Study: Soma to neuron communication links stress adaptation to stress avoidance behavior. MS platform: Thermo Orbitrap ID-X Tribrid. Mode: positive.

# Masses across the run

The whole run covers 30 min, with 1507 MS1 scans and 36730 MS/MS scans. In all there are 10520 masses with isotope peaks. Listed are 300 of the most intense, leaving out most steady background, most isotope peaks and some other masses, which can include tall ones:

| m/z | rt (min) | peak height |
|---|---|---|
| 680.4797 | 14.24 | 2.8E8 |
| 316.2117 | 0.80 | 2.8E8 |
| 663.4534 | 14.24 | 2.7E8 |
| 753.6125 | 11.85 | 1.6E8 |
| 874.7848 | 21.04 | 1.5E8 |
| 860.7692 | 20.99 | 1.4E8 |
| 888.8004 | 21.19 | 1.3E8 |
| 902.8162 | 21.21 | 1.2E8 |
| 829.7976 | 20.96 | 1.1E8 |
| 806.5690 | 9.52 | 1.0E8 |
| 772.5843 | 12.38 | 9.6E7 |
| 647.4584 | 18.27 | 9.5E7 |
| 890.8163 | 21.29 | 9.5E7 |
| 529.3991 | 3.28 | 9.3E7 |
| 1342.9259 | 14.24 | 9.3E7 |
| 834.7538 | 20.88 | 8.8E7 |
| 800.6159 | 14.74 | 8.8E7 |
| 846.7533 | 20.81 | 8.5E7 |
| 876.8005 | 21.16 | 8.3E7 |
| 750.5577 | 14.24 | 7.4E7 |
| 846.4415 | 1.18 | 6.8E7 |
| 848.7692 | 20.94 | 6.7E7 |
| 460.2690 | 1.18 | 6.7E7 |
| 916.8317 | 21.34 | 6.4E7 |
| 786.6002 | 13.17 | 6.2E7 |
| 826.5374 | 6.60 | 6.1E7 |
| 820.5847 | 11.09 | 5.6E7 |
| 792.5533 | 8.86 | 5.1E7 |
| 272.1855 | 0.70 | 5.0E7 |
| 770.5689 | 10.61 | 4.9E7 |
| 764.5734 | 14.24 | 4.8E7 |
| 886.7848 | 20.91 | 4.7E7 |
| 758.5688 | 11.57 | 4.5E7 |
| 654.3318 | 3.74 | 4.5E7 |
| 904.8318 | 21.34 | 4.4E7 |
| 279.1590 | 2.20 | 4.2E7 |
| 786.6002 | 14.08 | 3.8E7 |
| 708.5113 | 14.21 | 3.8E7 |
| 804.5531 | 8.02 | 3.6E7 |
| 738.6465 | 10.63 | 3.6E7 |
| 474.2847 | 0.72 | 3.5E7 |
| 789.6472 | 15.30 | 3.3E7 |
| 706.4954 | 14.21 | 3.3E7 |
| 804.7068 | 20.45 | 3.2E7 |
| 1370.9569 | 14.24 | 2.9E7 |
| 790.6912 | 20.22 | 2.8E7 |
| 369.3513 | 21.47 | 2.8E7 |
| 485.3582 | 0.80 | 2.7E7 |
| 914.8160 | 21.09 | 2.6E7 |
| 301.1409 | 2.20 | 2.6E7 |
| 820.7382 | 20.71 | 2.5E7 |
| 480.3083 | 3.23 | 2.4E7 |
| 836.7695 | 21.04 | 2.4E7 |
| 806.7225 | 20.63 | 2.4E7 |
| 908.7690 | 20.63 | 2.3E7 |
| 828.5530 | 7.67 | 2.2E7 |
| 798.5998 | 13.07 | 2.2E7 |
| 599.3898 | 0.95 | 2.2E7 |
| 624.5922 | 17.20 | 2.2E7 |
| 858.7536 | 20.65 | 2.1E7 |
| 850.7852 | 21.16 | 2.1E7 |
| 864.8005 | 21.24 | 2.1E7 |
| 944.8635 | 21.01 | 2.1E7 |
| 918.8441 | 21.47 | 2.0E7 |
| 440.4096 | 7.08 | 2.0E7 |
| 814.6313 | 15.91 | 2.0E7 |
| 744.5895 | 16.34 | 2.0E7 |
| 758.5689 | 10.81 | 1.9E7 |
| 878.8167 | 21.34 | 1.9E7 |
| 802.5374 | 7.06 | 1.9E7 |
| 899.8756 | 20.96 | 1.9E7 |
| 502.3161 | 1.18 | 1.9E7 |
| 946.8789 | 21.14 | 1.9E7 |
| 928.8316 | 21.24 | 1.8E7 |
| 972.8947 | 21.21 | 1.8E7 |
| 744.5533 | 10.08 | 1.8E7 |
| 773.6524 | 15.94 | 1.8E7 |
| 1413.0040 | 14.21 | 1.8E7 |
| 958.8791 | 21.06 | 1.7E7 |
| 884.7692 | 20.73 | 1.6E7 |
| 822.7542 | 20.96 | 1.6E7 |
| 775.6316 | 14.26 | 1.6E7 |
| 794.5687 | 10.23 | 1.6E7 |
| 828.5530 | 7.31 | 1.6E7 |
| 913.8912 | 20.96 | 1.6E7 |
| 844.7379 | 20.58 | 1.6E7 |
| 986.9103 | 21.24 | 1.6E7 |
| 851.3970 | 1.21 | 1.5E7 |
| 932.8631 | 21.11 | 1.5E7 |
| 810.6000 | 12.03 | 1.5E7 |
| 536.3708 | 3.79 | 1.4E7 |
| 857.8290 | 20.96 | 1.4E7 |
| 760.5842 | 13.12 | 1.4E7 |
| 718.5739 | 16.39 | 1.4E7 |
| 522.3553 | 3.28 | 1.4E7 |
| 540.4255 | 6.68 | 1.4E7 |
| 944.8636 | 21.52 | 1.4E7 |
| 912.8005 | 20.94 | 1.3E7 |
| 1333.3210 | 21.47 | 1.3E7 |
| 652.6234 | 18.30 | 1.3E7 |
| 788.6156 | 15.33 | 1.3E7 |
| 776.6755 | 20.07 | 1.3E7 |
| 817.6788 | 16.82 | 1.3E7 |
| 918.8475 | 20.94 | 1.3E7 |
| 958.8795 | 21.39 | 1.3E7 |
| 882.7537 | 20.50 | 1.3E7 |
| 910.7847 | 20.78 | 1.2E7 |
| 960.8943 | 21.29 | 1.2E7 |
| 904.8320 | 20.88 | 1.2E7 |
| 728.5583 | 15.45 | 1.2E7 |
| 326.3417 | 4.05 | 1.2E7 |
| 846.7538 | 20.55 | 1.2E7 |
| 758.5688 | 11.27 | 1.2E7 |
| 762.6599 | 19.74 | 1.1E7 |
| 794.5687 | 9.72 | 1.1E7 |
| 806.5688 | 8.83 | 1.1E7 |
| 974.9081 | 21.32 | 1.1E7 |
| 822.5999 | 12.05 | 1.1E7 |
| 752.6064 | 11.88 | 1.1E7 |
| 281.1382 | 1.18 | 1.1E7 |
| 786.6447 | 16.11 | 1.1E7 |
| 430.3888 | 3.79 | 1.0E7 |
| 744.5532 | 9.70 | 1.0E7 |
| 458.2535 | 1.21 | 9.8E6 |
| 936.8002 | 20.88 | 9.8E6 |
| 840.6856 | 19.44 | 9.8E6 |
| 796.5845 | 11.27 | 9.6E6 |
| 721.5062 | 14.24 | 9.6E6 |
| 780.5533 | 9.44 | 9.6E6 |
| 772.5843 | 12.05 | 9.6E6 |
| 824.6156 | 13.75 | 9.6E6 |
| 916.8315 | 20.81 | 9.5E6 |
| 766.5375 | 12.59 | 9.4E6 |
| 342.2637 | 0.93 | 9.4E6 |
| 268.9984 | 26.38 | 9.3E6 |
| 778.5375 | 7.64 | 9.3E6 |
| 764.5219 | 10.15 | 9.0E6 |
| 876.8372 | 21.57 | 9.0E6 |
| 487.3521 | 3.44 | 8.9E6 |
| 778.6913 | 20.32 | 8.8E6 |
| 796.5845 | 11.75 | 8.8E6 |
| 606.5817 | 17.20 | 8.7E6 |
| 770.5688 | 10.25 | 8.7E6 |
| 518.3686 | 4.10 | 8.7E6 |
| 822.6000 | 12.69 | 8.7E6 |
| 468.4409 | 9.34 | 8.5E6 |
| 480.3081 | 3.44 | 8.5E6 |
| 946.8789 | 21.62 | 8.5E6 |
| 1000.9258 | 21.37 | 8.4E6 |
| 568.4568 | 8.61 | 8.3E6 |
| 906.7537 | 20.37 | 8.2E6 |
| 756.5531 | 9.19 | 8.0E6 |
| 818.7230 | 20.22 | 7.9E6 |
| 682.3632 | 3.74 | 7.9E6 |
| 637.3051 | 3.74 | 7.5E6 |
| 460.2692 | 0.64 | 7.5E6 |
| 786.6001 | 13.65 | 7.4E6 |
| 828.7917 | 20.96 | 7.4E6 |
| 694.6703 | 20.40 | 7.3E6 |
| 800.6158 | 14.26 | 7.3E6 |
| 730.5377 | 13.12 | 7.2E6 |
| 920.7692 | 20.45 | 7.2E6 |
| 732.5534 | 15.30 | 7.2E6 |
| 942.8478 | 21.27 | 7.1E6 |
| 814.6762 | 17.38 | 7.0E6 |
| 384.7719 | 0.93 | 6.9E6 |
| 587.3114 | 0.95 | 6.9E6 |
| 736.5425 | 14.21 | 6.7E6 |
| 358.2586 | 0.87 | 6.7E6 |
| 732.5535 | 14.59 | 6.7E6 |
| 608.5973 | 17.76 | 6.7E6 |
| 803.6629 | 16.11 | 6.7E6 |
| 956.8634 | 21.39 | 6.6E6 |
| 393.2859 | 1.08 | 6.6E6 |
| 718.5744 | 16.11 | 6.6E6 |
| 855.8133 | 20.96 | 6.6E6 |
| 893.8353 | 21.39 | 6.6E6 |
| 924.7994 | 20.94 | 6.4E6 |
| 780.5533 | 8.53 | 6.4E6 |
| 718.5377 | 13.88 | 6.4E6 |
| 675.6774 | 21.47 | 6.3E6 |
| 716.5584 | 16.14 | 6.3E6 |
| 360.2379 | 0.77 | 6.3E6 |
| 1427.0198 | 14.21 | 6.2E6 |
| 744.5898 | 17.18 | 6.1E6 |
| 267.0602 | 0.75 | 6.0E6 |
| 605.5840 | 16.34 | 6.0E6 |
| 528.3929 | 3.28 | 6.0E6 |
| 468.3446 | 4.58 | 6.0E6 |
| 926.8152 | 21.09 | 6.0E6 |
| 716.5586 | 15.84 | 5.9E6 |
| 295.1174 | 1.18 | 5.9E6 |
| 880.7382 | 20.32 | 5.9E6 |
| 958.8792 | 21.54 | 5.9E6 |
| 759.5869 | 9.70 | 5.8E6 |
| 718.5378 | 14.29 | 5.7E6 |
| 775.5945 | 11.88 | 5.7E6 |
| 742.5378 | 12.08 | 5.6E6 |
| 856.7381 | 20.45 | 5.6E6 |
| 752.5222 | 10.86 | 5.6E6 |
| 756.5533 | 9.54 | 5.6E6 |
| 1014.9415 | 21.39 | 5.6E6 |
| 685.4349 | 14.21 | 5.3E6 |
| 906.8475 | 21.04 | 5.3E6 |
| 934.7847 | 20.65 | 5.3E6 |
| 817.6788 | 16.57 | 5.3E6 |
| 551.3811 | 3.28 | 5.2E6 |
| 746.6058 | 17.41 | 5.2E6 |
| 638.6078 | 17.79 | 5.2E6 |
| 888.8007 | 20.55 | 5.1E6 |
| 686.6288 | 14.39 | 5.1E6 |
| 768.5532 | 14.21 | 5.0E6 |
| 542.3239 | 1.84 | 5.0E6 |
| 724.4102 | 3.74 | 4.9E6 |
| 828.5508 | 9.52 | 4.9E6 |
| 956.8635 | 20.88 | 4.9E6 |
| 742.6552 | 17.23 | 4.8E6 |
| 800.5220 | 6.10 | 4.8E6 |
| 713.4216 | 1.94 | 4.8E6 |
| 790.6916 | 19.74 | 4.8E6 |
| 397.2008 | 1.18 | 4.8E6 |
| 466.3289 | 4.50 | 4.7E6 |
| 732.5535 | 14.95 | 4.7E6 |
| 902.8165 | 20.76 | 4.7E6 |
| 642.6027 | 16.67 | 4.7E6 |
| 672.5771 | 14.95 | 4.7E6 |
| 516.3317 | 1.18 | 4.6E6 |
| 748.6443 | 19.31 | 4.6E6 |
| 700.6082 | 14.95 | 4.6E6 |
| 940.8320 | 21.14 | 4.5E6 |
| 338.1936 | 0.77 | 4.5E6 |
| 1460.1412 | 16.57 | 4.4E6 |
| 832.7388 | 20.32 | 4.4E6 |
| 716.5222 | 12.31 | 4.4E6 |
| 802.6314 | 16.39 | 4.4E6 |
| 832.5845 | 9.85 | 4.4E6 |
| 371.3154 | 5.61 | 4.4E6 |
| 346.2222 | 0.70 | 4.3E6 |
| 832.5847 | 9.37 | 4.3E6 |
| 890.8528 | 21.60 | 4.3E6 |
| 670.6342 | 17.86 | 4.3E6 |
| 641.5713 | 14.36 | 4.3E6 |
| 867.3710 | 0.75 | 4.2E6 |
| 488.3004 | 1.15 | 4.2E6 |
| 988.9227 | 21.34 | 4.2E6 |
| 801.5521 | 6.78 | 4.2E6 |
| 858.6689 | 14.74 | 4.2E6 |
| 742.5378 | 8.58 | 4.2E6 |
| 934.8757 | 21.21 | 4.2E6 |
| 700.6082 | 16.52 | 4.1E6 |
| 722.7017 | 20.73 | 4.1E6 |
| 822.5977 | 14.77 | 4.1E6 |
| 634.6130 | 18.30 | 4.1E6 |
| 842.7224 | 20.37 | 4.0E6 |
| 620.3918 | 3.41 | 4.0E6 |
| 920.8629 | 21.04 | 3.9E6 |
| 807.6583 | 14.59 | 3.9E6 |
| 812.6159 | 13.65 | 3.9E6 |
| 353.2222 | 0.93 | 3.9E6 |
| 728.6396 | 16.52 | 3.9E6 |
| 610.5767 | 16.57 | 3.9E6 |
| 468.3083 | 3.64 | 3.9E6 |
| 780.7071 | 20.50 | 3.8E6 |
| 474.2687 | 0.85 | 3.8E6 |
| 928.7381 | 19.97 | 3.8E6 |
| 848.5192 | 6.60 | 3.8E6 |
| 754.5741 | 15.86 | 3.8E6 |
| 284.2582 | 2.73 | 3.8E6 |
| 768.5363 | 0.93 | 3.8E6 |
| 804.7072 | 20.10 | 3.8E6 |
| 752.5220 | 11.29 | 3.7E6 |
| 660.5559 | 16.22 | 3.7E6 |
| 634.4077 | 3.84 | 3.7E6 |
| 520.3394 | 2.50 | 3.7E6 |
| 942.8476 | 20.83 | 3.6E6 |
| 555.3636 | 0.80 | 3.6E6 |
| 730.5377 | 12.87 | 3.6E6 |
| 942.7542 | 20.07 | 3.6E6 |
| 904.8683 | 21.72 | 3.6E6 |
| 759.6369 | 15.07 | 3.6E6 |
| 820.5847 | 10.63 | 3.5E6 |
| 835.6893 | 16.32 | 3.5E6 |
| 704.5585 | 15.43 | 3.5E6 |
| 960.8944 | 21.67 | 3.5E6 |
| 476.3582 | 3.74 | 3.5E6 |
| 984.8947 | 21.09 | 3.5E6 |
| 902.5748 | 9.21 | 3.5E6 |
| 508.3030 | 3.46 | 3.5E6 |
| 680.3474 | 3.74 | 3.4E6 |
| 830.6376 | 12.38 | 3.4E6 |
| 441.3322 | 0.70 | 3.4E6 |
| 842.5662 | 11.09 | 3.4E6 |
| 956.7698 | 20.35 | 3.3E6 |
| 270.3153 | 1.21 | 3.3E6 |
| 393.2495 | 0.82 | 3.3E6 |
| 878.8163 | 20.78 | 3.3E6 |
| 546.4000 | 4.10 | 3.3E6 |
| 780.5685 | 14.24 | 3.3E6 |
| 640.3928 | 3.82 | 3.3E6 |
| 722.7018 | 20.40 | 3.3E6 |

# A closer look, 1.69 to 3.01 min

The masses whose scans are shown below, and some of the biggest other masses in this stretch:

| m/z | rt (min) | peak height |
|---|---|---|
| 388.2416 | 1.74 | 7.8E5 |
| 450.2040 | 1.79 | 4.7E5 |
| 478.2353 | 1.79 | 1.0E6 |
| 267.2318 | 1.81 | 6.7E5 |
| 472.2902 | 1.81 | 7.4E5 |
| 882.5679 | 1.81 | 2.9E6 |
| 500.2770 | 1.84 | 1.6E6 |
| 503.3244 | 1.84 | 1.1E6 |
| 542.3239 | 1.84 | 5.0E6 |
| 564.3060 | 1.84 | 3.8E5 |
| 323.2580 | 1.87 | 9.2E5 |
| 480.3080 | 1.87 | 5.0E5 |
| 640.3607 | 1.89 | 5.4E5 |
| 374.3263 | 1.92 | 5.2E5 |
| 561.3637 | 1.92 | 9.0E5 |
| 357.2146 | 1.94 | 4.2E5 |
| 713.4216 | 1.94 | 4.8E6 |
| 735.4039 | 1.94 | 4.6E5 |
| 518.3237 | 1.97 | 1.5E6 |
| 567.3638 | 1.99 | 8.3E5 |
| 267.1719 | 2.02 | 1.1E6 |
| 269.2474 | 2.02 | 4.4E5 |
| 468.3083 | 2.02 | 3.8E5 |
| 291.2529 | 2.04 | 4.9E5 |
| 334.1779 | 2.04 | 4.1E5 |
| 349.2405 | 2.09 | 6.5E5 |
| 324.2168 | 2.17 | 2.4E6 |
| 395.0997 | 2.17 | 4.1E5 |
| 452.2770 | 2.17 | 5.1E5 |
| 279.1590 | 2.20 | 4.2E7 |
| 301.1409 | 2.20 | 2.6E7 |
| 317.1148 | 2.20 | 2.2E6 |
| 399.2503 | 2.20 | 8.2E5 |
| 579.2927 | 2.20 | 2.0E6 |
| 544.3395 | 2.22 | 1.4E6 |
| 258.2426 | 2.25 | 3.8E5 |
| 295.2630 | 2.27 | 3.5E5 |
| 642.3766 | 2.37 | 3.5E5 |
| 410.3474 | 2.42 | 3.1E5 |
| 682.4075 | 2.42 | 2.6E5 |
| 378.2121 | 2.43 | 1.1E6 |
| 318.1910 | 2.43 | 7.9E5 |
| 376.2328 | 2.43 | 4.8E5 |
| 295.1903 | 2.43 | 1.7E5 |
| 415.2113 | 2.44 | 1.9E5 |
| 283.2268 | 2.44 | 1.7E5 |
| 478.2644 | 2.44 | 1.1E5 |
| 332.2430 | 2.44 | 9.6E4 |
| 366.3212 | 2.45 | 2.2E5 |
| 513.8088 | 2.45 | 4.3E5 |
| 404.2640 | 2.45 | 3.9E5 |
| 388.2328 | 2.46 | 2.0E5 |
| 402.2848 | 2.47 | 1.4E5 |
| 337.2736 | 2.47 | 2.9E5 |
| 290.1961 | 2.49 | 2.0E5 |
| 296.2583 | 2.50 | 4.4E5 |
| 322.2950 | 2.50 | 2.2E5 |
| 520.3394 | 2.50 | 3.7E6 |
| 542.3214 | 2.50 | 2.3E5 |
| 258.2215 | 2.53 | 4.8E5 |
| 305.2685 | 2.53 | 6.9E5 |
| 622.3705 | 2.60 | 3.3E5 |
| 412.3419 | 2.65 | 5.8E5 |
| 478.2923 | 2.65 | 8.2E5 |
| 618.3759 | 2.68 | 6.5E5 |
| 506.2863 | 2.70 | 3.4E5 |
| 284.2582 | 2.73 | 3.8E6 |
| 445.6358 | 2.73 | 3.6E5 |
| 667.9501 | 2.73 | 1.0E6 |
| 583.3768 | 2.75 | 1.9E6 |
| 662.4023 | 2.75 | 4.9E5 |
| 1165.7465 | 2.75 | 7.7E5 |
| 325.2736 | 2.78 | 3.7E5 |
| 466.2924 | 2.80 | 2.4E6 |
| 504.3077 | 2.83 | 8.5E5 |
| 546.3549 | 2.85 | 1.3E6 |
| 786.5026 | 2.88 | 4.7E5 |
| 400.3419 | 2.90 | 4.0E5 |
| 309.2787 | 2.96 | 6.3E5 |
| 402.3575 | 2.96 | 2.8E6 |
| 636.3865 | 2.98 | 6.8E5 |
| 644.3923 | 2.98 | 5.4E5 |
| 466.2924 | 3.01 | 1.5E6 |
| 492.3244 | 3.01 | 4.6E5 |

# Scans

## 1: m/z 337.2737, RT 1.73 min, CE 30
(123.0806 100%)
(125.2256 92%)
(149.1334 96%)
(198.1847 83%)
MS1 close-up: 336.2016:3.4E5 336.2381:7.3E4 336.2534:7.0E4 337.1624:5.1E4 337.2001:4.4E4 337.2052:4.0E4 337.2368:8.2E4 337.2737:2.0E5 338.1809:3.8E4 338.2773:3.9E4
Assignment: Best ion formula, uncertain: C21H37O3+. A better scan would help confirm this. The spectrum may be mixed.

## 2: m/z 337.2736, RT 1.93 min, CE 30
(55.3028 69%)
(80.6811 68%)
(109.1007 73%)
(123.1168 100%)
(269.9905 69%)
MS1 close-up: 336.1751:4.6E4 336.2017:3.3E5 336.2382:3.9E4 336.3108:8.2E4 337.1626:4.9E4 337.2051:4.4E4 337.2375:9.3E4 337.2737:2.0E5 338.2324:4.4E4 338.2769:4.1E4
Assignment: The ion is C21H37O3+. Some main peaks are unassigned, so the spectrum may be mixed. The spectrum may be mixed.

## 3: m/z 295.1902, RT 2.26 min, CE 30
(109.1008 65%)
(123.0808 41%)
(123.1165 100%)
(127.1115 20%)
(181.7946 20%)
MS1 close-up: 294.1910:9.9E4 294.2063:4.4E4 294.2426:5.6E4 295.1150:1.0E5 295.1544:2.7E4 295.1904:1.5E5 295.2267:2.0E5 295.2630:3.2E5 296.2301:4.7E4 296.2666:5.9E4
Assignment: The ion is C17H27O4+.
Fragment ions: 109.1008 = C8H13+ (loss of C9H14O4); 123.0808 = C8H11O+ (loss of C9H16O3); 123.1165 = C9H15+ (loss of C8H12O4); 127.1115 = C8H15O+ (loss of C9H12O3)

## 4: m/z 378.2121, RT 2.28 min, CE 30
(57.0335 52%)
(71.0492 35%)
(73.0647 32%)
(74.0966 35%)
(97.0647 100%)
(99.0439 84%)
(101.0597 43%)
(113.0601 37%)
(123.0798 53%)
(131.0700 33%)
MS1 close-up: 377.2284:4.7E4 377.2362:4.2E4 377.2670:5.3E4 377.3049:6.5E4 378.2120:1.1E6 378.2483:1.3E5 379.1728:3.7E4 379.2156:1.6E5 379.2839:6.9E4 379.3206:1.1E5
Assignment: The ion is C17H32NO8+.
Fragment ions: 57.0335 = C3H5O+; 71.0492 = C4H7O+; 73.0647 = C4H9O+; 97.0647 = C6H9O+; 99.0439 = C5H7O2+; 101.0597 = C5H9O2+; 113.0601 = C6H9O2+; 123.0798 = C8H11O+; 131.0700 = C6H11O3+

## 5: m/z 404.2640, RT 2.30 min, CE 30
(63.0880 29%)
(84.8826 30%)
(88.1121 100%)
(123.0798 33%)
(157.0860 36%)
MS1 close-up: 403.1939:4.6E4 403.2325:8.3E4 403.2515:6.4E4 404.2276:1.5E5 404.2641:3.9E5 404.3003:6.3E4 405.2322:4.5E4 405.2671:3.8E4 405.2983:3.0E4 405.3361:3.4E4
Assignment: Best ion formula, uncertain: C20H38NO7+. A better scan would help confirm this.
Fragment ions: 88.1121 = C5H14N+; 123.0798 = C8H11O+; 157.0860 = C8H13O3+

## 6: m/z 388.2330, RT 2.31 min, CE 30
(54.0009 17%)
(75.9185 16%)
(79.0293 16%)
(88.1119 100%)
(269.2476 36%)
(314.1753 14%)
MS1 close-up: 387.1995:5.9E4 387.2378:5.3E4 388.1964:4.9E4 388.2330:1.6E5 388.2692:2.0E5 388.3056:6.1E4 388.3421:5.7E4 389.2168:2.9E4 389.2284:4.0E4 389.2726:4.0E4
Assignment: Best ion formula, uncertain: C19H34NO7+. This ion alone may not settle the call. The spectrum may be mixed.
Fragment ions: 88.1119 = C5H14N+; 269.2476 = C17H33O2+ (loss of C2HNO5)

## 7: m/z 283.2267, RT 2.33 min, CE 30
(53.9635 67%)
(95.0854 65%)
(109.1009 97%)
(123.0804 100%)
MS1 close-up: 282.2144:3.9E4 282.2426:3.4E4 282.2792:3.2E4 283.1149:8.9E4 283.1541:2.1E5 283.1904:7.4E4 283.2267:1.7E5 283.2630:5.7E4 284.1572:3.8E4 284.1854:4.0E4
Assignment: Best ion formula, uncertain: C17H31O3+. The spectrum may be mixed.
Fragment ions: 95.0854 = C7H11+ (loss of C10H20O3); 109.1009 = C8H13+ (loss of C9H18O3); 123.0804 = C8H11O+ (loss of C9H20O2)
Ranked candidates for C17H30O3 [M+H]+: 0.09 ethyl (E)-3,7-dimethyl-9-(oxolan-2-yl)non-2-enoate, CCOC(=O)C=C(C)CCCC(C)CCC1CCCO1; 0.04 CCOC(C)OC(C(=O)C1CC=C(C)CC1)C(C)(C)C; 0.03 1,2-dihydroxyheptadec-16-yn-4-one, C#CCCCCCCCCCCCC(=O)CC(O)CO; 0.84 other

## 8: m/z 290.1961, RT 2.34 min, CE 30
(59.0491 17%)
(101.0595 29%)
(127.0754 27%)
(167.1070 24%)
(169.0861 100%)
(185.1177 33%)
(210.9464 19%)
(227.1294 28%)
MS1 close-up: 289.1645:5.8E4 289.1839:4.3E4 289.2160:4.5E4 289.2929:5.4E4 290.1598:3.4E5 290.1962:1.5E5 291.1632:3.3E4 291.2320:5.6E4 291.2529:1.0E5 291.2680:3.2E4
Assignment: C14H28NO5+; most likely C14H24O5 as [M+NH4]+. No structure assigned. Some main peaks are unassigned, so the spectrum may be mixed. The spectrum may be mixed.

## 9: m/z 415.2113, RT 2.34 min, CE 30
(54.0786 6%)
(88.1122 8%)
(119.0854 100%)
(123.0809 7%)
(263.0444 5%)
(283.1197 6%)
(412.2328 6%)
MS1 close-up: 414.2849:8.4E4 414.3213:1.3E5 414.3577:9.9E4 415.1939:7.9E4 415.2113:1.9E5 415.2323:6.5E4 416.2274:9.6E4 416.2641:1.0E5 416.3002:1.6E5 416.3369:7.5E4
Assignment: The ion is C24H31O6+.
Fragment ions: 119.0854 = C9H11+; 123.0809 = C8H11O+
Ranked candidates: 0.18 Schizandrin, COc1cc2c(c(OC)c1OC)-c1c(cc(OC)c(OC)c1OC)CC(C)(O)C(C)C2 as [M+H-H2O]+; 0.07 Dimethyldibenzylidene sorbitol, Cc1ccc(C2OC3COC(c4ccc(C)c(C)c4)OC3C(C(O)CO)O2)cc1C as [M+H]+; 0.75 other

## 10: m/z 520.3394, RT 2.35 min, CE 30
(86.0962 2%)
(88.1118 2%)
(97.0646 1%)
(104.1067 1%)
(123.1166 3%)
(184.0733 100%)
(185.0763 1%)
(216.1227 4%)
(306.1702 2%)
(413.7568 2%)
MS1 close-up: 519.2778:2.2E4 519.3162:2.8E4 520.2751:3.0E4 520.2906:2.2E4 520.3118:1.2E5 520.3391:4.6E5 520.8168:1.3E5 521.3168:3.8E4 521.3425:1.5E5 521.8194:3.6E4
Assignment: Likely the lipid LPC 18:2 (C26H50NO7P, [M+H]+).
Fragment ions: 184.0733 = C5H15NO4P+

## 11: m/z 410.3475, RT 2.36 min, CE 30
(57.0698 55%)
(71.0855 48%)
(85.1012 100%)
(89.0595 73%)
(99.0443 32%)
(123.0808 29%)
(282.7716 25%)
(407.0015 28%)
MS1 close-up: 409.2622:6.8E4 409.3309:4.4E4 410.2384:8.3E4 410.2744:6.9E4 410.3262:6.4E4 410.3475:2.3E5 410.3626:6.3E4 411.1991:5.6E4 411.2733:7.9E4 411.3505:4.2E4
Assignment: C21H48NO6+; most likely C21H44O6 as [M+NH4]+. No structure assigned. The spectrum may be mixed.
Fragment ions: 57.0698 = C4H9+; 71.0855 = C5H11+; 85.1012 = C6H13+; 99.0443 = C5H7O2+; 123.0808 = C8H11O+
Ranked candidates for C21H44O6 [M+NH4]+: 0.30 2-[2-[2-[2-(2-undecoxyethoxy)ethoxy]ethoxy]ethoxy]ethanol, CCCCCCCCCCCOCCOCCOCCOCCOCCO; 0.05 CCC(C)CCCCCCCOCCOCCOCCOCCOCCO; 0.65 other

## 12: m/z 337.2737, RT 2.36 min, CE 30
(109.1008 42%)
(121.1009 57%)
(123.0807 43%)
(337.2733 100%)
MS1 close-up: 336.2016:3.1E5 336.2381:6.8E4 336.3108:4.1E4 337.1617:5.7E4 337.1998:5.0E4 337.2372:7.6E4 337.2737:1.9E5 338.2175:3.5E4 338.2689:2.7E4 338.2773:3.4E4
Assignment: The ion is C21H37O3+.
Fragment ions: 109.1008 = C8H13+; 121.1009 = C9H13+; 123.0807 = C8H11O+; 337.2733 = C21H37O3+ precursor
Ranked candidates for C21H36O3 [M+H]+: 0.18 Plakortone C, CCC=CC(CC)CC(C)CC1(CC)CC2(CC)OC(=O)CC2O1; 0.82 other

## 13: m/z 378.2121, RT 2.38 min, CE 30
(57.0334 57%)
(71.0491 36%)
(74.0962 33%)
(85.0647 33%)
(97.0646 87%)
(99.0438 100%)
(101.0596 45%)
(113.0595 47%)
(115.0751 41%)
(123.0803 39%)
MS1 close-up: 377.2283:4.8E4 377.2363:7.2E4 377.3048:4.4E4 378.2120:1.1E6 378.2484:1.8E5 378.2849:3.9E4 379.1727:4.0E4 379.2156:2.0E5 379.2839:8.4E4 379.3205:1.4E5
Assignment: The ion is C17H32NO8+.
Fragment ions: 57.0334 = C3H5O+; 71.0491 = C4H7O+; 85.0647 = C5H9O+; 97.0646 = C6H9O+; 99.0438 = C5H7O2+; 101.0596 = C5H9O2+; 113.0595 = C6H9O2+; 115.0751 = C6H11O2+; 123.0803 = C8H11O+

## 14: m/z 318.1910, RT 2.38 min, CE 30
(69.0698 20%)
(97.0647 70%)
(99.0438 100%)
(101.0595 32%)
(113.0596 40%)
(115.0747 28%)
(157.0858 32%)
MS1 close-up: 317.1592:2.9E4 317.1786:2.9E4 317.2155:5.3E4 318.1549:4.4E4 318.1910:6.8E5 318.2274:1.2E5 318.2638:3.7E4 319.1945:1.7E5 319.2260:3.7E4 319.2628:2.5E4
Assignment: C15H28NO6+; most likely C15H24O6 as [M+NH4]+. No structure assigned.
Fragment ions: 69.0698 = C5H9+; 97.0647 = C6H9O+; 99.0438 = C5H7O2+; 101.0595 = C5H9O2+; 113.0596 = C6H9O2+; 115.0747 = C6H11O2+; 157.0858 = C8H13O3+ (loss of C7H15NO3)

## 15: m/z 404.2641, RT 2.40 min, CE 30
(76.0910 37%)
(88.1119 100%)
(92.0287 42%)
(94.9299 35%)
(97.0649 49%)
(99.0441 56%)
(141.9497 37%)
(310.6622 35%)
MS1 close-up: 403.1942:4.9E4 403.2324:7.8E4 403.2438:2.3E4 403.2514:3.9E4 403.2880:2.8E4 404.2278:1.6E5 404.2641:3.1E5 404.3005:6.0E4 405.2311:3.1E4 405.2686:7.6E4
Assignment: Best ion formula, uncertain: C20H38NO7+. A better scan would help confirm this.
Fragment ions: 88.1119 = C5H14N+; 97.0649 = C6H9O+; 99.0441 = C5H7O2+

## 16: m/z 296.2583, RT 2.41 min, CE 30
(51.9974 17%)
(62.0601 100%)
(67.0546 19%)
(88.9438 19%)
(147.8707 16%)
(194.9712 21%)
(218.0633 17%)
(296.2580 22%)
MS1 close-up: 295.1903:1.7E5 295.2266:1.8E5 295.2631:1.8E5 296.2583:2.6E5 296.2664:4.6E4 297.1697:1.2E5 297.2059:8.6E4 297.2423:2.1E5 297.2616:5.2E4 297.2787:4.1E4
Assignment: Lipid: NAE 16:2 (C18H33NO2, [M+H]+).
Fragment ions: 62.0601 = C2H8NO+; 67.0546 = C5H7+; 296.2580 = C18H34NO2+ precursor

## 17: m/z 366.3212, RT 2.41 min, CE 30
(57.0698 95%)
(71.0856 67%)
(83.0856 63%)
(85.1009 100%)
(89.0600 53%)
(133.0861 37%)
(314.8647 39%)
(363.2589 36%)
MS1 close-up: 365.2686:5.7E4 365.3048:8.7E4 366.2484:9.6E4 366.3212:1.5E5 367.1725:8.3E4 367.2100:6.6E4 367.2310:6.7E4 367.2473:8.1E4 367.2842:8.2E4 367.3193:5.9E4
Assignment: C19H44NO5+; most likely C19H40O5 as [M+NH4]+. No structure assigned.
Fragment ions: 57.0698 = C4H9+; 71.0856 = C5H11+; 83.0856 = C6H11+; 85.1009 = C6H13+
Ranked candidates for C19H40O5 [M+NH4]+: 0.11 2-[2-[2-(2-undecoxyethoxy)ethoxy]ethoxy]ethanol, CCCCCCCCCCCOCCOCCOCCOCCO; 0.06 CCCCCCCCCCOCC(C)OCCOCCOCCO (in silico); 0.05 2-[2-[2-[2-(3-methyldecoxy)ethoxy]ethoxy]ethoxy]ethanol, CCCCCCCC(C)CCOCCOCCOCCOCCO; 0.04 2-[2-[2-[2-(4-methyldecoxy)ethoxy]ethoxy]ethoxy]ethanol, CCCCCCC(C)CCCOCCOCCOCCOCCO; 0.74 other

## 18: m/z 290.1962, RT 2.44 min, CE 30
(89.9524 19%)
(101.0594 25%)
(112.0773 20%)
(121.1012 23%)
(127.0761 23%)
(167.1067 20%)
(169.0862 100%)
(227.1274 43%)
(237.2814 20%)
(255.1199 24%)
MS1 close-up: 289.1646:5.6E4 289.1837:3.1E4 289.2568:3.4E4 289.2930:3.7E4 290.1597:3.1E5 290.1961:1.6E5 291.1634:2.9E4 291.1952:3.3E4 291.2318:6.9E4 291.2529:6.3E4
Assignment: Best ion formula, uncertain: C14H28NO5+. The call may need more than this one scan. Some main peaks are unassigned, so the spectrum may be mixed. The spectrum may be mixed.

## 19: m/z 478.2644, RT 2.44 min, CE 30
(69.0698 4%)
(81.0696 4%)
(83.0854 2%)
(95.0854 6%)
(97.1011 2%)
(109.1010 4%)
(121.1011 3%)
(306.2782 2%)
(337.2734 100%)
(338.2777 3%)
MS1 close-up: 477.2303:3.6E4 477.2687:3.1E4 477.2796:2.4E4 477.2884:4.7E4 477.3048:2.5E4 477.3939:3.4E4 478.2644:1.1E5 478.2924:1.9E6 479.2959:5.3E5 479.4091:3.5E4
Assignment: Formula candidates: C22H40NO10+, score 0.91. If right, neutral C22H36O10, [M+NH4]+. If C22H40NO10+: peaks explained: 337.2734 C21H37O3+, 109.1010 C8H13+, 95.0854 C7H11+, 81.0696 C6H9+. The spectrum may be mixed.

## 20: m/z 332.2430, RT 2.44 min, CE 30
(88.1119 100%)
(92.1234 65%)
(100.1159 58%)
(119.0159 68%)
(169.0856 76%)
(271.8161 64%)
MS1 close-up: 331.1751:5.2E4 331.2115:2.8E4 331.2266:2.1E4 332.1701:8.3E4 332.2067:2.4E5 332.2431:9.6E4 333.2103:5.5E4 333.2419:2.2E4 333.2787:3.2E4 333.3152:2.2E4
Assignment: Best ion formula, uncertain: C17H34NO5+. A better scan would help confirm this. The spectrum may be mixed.

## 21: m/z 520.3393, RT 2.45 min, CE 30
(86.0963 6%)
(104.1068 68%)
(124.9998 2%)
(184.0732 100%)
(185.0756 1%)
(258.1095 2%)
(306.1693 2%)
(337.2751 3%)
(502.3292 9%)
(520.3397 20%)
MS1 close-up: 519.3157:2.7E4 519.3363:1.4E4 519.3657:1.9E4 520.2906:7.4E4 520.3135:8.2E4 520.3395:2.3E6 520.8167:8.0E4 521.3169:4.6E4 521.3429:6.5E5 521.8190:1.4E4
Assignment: Fragments are those of a lysophosphatidylcholine. Mass fits LPC 18:2, C26H50NO7P, as [M+H]+.
Fragment ions: 86.0963 = C5H12N+; 104.1068 = C5H14NO+; 184.0732 = C5H15NO4P+; 502.3292 = C26H49NO6P+ (loss of H2O); 520.3397 = C26H51NO7P+ precursor

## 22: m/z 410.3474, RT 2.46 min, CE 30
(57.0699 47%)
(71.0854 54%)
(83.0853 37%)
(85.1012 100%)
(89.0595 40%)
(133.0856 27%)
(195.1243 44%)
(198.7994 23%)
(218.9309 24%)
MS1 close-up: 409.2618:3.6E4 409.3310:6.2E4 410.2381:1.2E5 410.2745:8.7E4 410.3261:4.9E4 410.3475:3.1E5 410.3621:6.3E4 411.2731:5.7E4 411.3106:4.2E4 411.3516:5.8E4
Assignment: C21H48NO6+; most likely C21H44O6 as [M+NH4]+. No structure assigned.
Fragment ions: 57.0699 = C4H9+; 71.0854 = C5H11+; 83.0853 = C6H11+; 85.1012 = C6H13+
Ranked candidates for C21H44O6 [M+NH4]+: 0.09 CCCCCCCCCCOCC(C)OCCOCCOCCOCCO (in silico); 0.05 CCCCCCCCCCOCCCOCCOCCOCCOCCO (in silico); 0.86 other

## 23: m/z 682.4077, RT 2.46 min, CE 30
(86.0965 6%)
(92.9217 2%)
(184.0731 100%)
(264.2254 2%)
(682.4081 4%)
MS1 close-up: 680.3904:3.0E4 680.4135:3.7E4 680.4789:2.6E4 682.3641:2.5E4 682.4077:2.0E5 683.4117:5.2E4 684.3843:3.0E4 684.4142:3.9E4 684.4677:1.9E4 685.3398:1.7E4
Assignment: Tentatively the lipid PS 30:4 (C36H62NO10P, [M+H-H2O]+).
Fragment ions: 86.0965 = C5H12N+; 184.0731 = C5H15NO4P+; 682.4081 = C36H61NO9P+ precursor

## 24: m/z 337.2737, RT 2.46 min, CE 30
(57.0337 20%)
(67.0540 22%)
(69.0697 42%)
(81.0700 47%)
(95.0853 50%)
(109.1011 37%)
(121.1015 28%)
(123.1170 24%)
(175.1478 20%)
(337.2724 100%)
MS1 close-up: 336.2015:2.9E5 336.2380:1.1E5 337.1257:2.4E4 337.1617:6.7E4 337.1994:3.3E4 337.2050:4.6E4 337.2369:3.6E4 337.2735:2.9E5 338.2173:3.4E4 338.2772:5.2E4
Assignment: The ion is C21H37O3+.
Fragment ions: 57.0337 = C3H5O+; 67.0540 = C5H7+; 69.0697 = C5H9+; 81.0700 = C6H9+; 95.0853 = C7H11+; 109.1011 = C8H13+; 121.1015 = C9H13+; 123.1170 = C9H15+; 175.1478 = C13H19+ (loss of C8H18O3); 337.2724 = C21H37O3+ precursor

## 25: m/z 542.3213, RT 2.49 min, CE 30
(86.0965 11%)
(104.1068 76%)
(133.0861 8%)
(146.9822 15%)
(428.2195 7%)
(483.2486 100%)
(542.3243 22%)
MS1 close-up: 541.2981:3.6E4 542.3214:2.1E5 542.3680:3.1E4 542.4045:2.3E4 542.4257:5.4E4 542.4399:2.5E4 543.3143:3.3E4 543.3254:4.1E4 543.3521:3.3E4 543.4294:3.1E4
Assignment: Elutes with scan 10, and the two masses fit one molecule, C26H50NO7P, as [M+H]+ there and [M+Na]+ here. That would make the ion C26H50NNaO7P+.
Fragment ions: 86.0965 = C5H12N+; 104.1068 = C5H14NO+; 146.9822 = C2H5NaO4P+; 483.2486 = C23H41NaO7P+ (loss of C3H9N); 542.3243 = C26H50NNaO7P+ precursor

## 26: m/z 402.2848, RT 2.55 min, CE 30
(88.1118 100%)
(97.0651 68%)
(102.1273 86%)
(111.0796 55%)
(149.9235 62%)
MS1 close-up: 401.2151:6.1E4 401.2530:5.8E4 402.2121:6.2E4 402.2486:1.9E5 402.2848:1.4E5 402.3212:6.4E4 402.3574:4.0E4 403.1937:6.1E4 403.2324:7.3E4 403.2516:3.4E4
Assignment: Best ion formula, uncertain: C21H40NO6+. The spectrum may be mixed.
Fragment ions: 88.1118 = C5H14N+; 97.0651 = C6H9O+; 102.1273 = C6H16N+; 111.0796 = C7H11O+

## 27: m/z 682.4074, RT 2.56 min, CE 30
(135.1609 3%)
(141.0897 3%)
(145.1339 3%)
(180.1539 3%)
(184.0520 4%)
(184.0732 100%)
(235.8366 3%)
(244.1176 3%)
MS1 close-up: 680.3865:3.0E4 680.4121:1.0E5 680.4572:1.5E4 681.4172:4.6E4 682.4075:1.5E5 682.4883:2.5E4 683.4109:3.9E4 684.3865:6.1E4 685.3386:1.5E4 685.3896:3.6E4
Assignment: Tentatively the lipid LPS 30:6 (C36H60NO9P, [M+H]+).
Fragment ions: 184.0732 = C5H15NO4P+

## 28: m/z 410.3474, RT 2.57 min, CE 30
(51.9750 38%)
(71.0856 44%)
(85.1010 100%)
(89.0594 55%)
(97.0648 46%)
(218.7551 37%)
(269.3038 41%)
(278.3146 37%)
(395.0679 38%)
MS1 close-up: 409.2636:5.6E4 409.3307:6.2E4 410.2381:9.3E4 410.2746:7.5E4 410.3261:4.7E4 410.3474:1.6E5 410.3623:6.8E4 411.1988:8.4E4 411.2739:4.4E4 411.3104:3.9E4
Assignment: C21H48NO6+; most likely C21H44O6 as [M+NH4]+. No structure assigned. A better scan would help confirm this. The spectrum may be mixed.
Fragment ions: 71.0856 = C5H11+; 85.1010 = C6H13+; 97.0648 = C6H9O+
Ranked candidates for C21H44O6 [M+NH4]+: 0.27 2-[2-[2-[2-(2-undecoxyethoxy)ethoxy]ethoxy]ethoxy]ethanol, CCCCCCCCCCCOCCOCCOCCOCCOCCO; 0.73 other

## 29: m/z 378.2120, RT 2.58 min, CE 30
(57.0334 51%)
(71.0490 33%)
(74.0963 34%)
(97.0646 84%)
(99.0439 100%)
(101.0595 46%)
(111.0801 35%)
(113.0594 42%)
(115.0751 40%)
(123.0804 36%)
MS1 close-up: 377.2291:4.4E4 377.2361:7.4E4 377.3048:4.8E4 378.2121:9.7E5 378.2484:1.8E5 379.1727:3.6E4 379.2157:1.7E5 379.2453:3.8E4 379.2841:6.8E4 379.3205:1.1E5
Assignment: Best ion formula, uncertain: C17H32NO8+.
Fragment ions: 57.0334 = C3H5O+; 71.0490 = C4H7O+; 74.0963 = C4H12N+; 97.0646 = C6H9O+; 99.0439 = C5H7O2+; 101.0595 = C5H9O2+; 111.0801 = C7H11O+; 113.0594 = C6H9O2+; 115.0751 = C6H11O2+; 123.0804 = C8H11O+

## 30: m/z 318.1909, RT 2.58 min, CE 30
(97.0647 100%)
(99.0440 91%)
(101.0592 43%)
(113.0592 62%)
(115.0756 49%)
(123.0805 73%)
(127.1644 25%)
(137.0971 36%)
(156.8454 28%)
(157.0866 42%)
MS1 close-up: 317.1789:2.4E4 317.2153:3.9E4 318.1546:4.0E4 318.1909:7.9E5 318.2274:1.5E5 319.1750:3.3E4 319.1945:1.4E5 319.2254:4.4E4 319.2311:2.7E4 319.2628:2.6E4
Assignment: Best ion formula, uncertain: C15H28NO6+.
Fragment ions: 97.0647 = C6H9O+; 99.0440 = C5H7O2+; 101.0592 = C5H9O2+; 113.0592 = C6H9O2+; 115.0756 = C6H11O2+; 123.0805 = C8H11O+ (loss of C7H17NO5); 157.0866 = C8H13O3+ (loss of C7H15NO3)

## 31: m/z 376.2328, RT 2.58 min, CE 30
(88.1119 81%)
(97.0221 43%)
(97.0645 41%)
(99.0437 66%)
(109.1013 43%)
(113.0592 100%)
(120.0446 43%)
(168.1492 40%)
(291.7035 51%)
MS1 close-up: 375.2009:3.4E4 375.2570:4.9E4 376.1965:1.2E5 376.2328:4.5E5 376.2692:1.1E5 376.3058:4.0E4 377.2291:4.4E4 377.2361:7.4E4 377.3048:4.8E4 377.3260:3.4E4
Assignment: Best ion formula, uncertain: C18H34NO7+. A better scan would help confirm this.
Fragment ions: 88.1119 = C5H14N+; 97.0645 = C6H9O+; 99.0437 = C5H7O2+; 109.1013 = C8H13+; 113.0592 = C6H9O2+; 120.0446 = C7H6NO+

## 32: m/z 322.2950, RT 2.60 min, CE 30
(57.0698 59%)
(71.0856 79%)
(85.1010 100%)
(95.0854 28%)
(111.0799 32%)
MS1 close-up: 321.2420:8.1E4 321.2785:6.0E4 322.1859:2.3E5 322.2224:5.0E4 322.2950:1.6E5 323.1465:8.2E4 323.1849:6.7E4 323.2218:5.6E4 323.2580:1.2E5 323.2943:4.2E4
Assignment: The ion is C17H40NO4+. This ion alone may not settle the call.
Fragment ions: 57.0698 = C4H9+; 71.0856 = C5H11+; 85.1010 = C6H13+; 95.0854 = C7H11+; 111.0799 = C7H11O+

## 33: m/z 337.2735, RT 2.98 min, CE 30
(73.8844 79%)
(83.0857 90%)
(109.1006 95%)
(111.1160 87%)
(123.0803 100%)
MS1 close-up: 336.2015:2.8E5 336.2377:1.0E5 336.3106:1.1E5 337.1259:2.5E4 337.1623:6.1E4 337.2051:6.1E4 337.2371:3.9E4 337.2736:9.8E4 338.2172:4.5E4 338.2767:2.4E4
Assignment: The ion is C21H37O3+.
Fragment ions: 83.0857 = C6H11+; 109.1006 = C8H13+; 111.1160 = C8H15+; 123.0803 = C8H11O+
Ranked candidates for C21H36O3 [M+H]+: 0.18 6-(hexadecan-2-yl)-4-hydroxy-pyran-2-one, CCCCCCCCCCCCCCC(C)c1cc(O)cc(=O)o1; 0.07 3-heptadec-1-enyloxolane-2,5-dione, CCCCCCCCCCCCCCCC=CC1CC(=O)OC1=O; 0.03 C=C(CC)C(C)CC(CC(C)CC(C)C(C)=O)OC(=O)C=C(C)C (in silico); 0.72 other

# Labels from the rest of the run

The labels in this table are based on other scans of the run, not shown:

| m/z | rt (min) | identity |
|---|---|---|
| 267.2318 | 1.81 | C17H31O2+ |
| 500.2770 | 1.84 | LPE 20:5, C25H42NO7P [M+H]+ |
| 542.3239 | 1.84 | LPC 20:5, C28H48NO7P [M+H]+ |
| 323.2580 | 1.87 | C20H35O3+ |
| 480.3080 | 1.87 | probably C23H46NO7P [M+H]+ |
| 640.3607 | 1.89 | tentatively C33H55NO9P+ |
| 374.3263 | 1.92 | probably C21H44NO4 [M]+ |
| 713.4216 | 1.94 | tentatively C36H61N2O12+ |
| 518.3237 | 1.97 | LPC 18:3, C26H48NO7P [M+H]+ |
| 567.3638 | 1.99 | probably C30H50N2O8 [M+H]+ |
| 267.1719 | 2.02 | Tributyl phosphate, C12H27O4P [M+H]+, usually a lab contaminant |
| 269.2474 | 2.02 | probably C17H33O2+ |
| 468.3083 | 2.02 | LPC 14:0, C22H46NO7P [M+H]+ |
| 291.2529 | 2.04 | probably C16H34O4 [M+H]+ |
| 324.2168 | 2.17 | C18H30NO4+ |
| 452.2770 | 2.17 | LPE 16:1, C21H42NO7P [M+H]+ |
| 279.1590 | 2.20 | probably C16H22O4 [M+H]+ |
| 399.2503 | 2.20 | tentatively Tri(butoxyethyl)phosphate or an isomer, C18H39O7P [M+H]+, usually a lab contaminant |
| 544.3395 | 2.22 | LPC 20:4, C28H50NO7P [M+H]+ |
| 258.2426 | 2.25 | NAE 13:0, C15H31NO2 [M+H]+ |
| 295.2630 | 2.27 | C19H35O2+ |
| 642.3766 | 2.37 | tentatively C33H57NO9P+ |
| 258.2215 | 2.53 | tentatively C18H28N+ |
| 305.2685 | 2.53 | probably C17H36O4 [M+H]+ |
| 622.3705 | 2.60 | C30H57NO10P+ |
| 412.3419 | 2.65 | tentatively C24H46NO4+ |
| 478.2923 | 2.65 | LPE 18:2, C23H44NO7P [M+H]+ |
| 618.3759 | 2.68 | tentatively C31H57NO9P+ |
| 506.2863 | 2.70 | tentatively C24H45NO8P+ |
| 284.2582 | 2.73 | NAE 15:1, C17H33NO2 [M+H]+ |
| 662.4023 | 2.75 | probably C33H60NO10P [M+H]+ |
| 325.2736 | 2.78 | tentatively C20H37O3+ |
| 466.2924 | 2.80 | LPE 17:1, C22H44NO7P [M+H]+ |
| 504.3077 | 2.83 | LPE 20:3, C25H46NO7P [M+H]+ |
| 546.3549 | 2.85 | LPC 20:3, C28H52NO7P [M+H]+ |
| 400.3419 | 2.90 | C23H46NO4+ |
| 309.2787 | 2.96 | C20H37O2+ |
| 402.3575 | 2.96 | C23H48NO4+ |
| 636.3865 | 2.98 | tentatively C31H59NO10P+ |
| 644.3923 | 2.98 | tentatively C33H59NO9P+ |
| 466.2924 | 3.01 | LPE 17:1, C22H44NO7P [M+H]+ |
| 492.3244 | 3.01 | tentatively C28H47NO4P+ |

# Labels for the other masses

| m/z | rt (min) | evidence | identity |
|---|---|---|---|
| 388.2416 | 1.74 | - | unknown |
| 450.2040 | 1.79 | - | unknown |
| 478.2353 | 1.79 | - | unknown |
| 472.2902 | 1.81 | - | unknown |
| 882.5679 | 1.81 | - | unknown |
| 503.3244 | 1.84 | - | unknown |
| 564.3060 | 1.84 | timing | probably [M+Na]+ of the molecule that gives 542.3239 (LPC 20:5) |
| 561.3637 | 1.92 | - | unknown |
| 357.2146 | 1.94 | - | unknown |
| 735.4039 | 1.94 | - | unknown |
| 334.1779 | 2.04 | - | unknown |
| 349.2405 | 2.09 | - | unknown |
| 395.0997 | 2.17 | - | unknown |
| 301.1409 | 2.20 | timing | probably [M+Na]+ of the molecule that gives 279.1590 (C16H22O4) |
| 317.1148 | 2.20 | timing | probably [M+K]+ of the molecule that gives 279.1590 (C16H22O4) |
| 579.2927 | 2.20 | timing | probably [2M+Na]+ of the molecule that gives 279.1590 (C16H22O4) |
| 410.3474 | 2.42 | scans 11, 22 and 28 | probably C21H44O6 [M+NH4]+ (the spectrum may be mixed) |
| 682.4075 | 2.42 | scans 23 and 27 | tentatively PS 30:4, C36H62NO10P [M+H-H2O]+ |
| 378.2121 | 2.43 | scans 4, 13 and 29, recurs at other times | C17H32NO8+ (perhaps background, or a peak's tail) |
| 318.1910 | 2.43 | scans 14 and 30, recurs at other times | probably C15H24O6 [M+NH4]+ (perhaps background, or a peak's tail) |
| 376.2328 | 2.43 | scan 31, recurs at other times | tentatively C18H34NO7+ (perhaps background, or a peak's tail) |
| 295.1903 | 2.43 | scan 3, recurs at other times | C17H27O4+ (perhaps background, or a peak's tail) |
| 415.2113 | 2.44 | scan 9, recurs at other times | C24H31O6+ (perhaps background, or a peak's tail) |
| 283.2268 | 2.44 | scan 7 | tentatively C17H31O3+ (the spectrum may be mixed) |
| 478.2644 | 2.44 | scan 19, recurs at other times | unknown (perhaps background, or a peak's tail) |
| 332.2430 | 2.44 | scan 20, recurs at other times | tentatively C17H34NO5+ (the spectrum may be mixed) (perhaps background, or a peak's tail) |
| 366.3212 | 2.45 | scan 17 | probably C19H40O5 [M+NH4]+ |
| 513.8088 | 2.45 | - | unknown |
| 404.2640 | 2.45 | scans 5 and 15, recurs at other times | tentatively C20H38NO7+ (perhaps background, or a peak's tail) |
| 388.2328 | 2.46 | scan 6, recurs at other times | tentatively C19H34NO7+ (the spectrum may be mixed) (perhaps background, or a peak's tail) |
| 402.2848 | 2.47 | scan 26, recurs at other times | tentatively C21H40NO6+ (the spectrum may be mixed) (perhaps background, or a peak's tail) |
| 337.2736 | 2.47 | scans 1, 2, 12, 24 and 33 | tentatively C21H37O3+ (the spectrum may be mixed) |
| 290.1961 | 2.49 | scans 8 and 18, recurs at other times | probably C14H24O5 [M+NH4]+ (the spectrum may be mixed) (perhaps background, or a peak's tail) |
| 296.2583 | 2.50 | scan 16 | NAE 16:2, C18H33NO2 [M+H]+ |
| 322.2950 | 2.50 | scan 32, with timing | probably [M+NH4]+ of the molecule that gives 305.2685 (C17H36O4) |
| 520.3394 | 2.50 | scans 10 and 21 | likely LPC 18:2, C26H50NO7P [M+H]+ |
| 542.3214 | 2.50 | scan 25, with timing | probably [M+Na]+ of the molecule that gives 520.3394 (likely LPC 18:2) |
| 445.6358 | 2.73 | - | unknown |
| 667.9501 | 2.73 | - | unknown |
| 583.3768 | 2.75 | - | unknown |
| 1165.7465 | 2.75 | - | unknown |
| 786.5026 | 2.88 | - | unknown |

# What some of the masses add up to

- At 1.84 min, 2 masses probably come from one molecule, LPC 20:5 (C28H48NO7P): 542.3239 [M+H]+ and 564.3060 [M+Na]+.
- At 2.20 min, 4 masses probably come from one molecule, C16H22O4: 279.1590 [M+H]+, 301.1409 [M+Na]+, 317.1148 [M+K]+ and 579.2927 [2M+Na]+.
- At 2.50 min, 2 masses probably come from one molecule, likely LPC 18:2 (C26H50NO7P): 520.3394 [M+H]+ and 542.3214 [M+Na]+.
- At 2.53 min, 2 masses probably come from one molecule, C17H36O4: 305.2685 [M+H]+ and 322.2950 [M+NH4]+.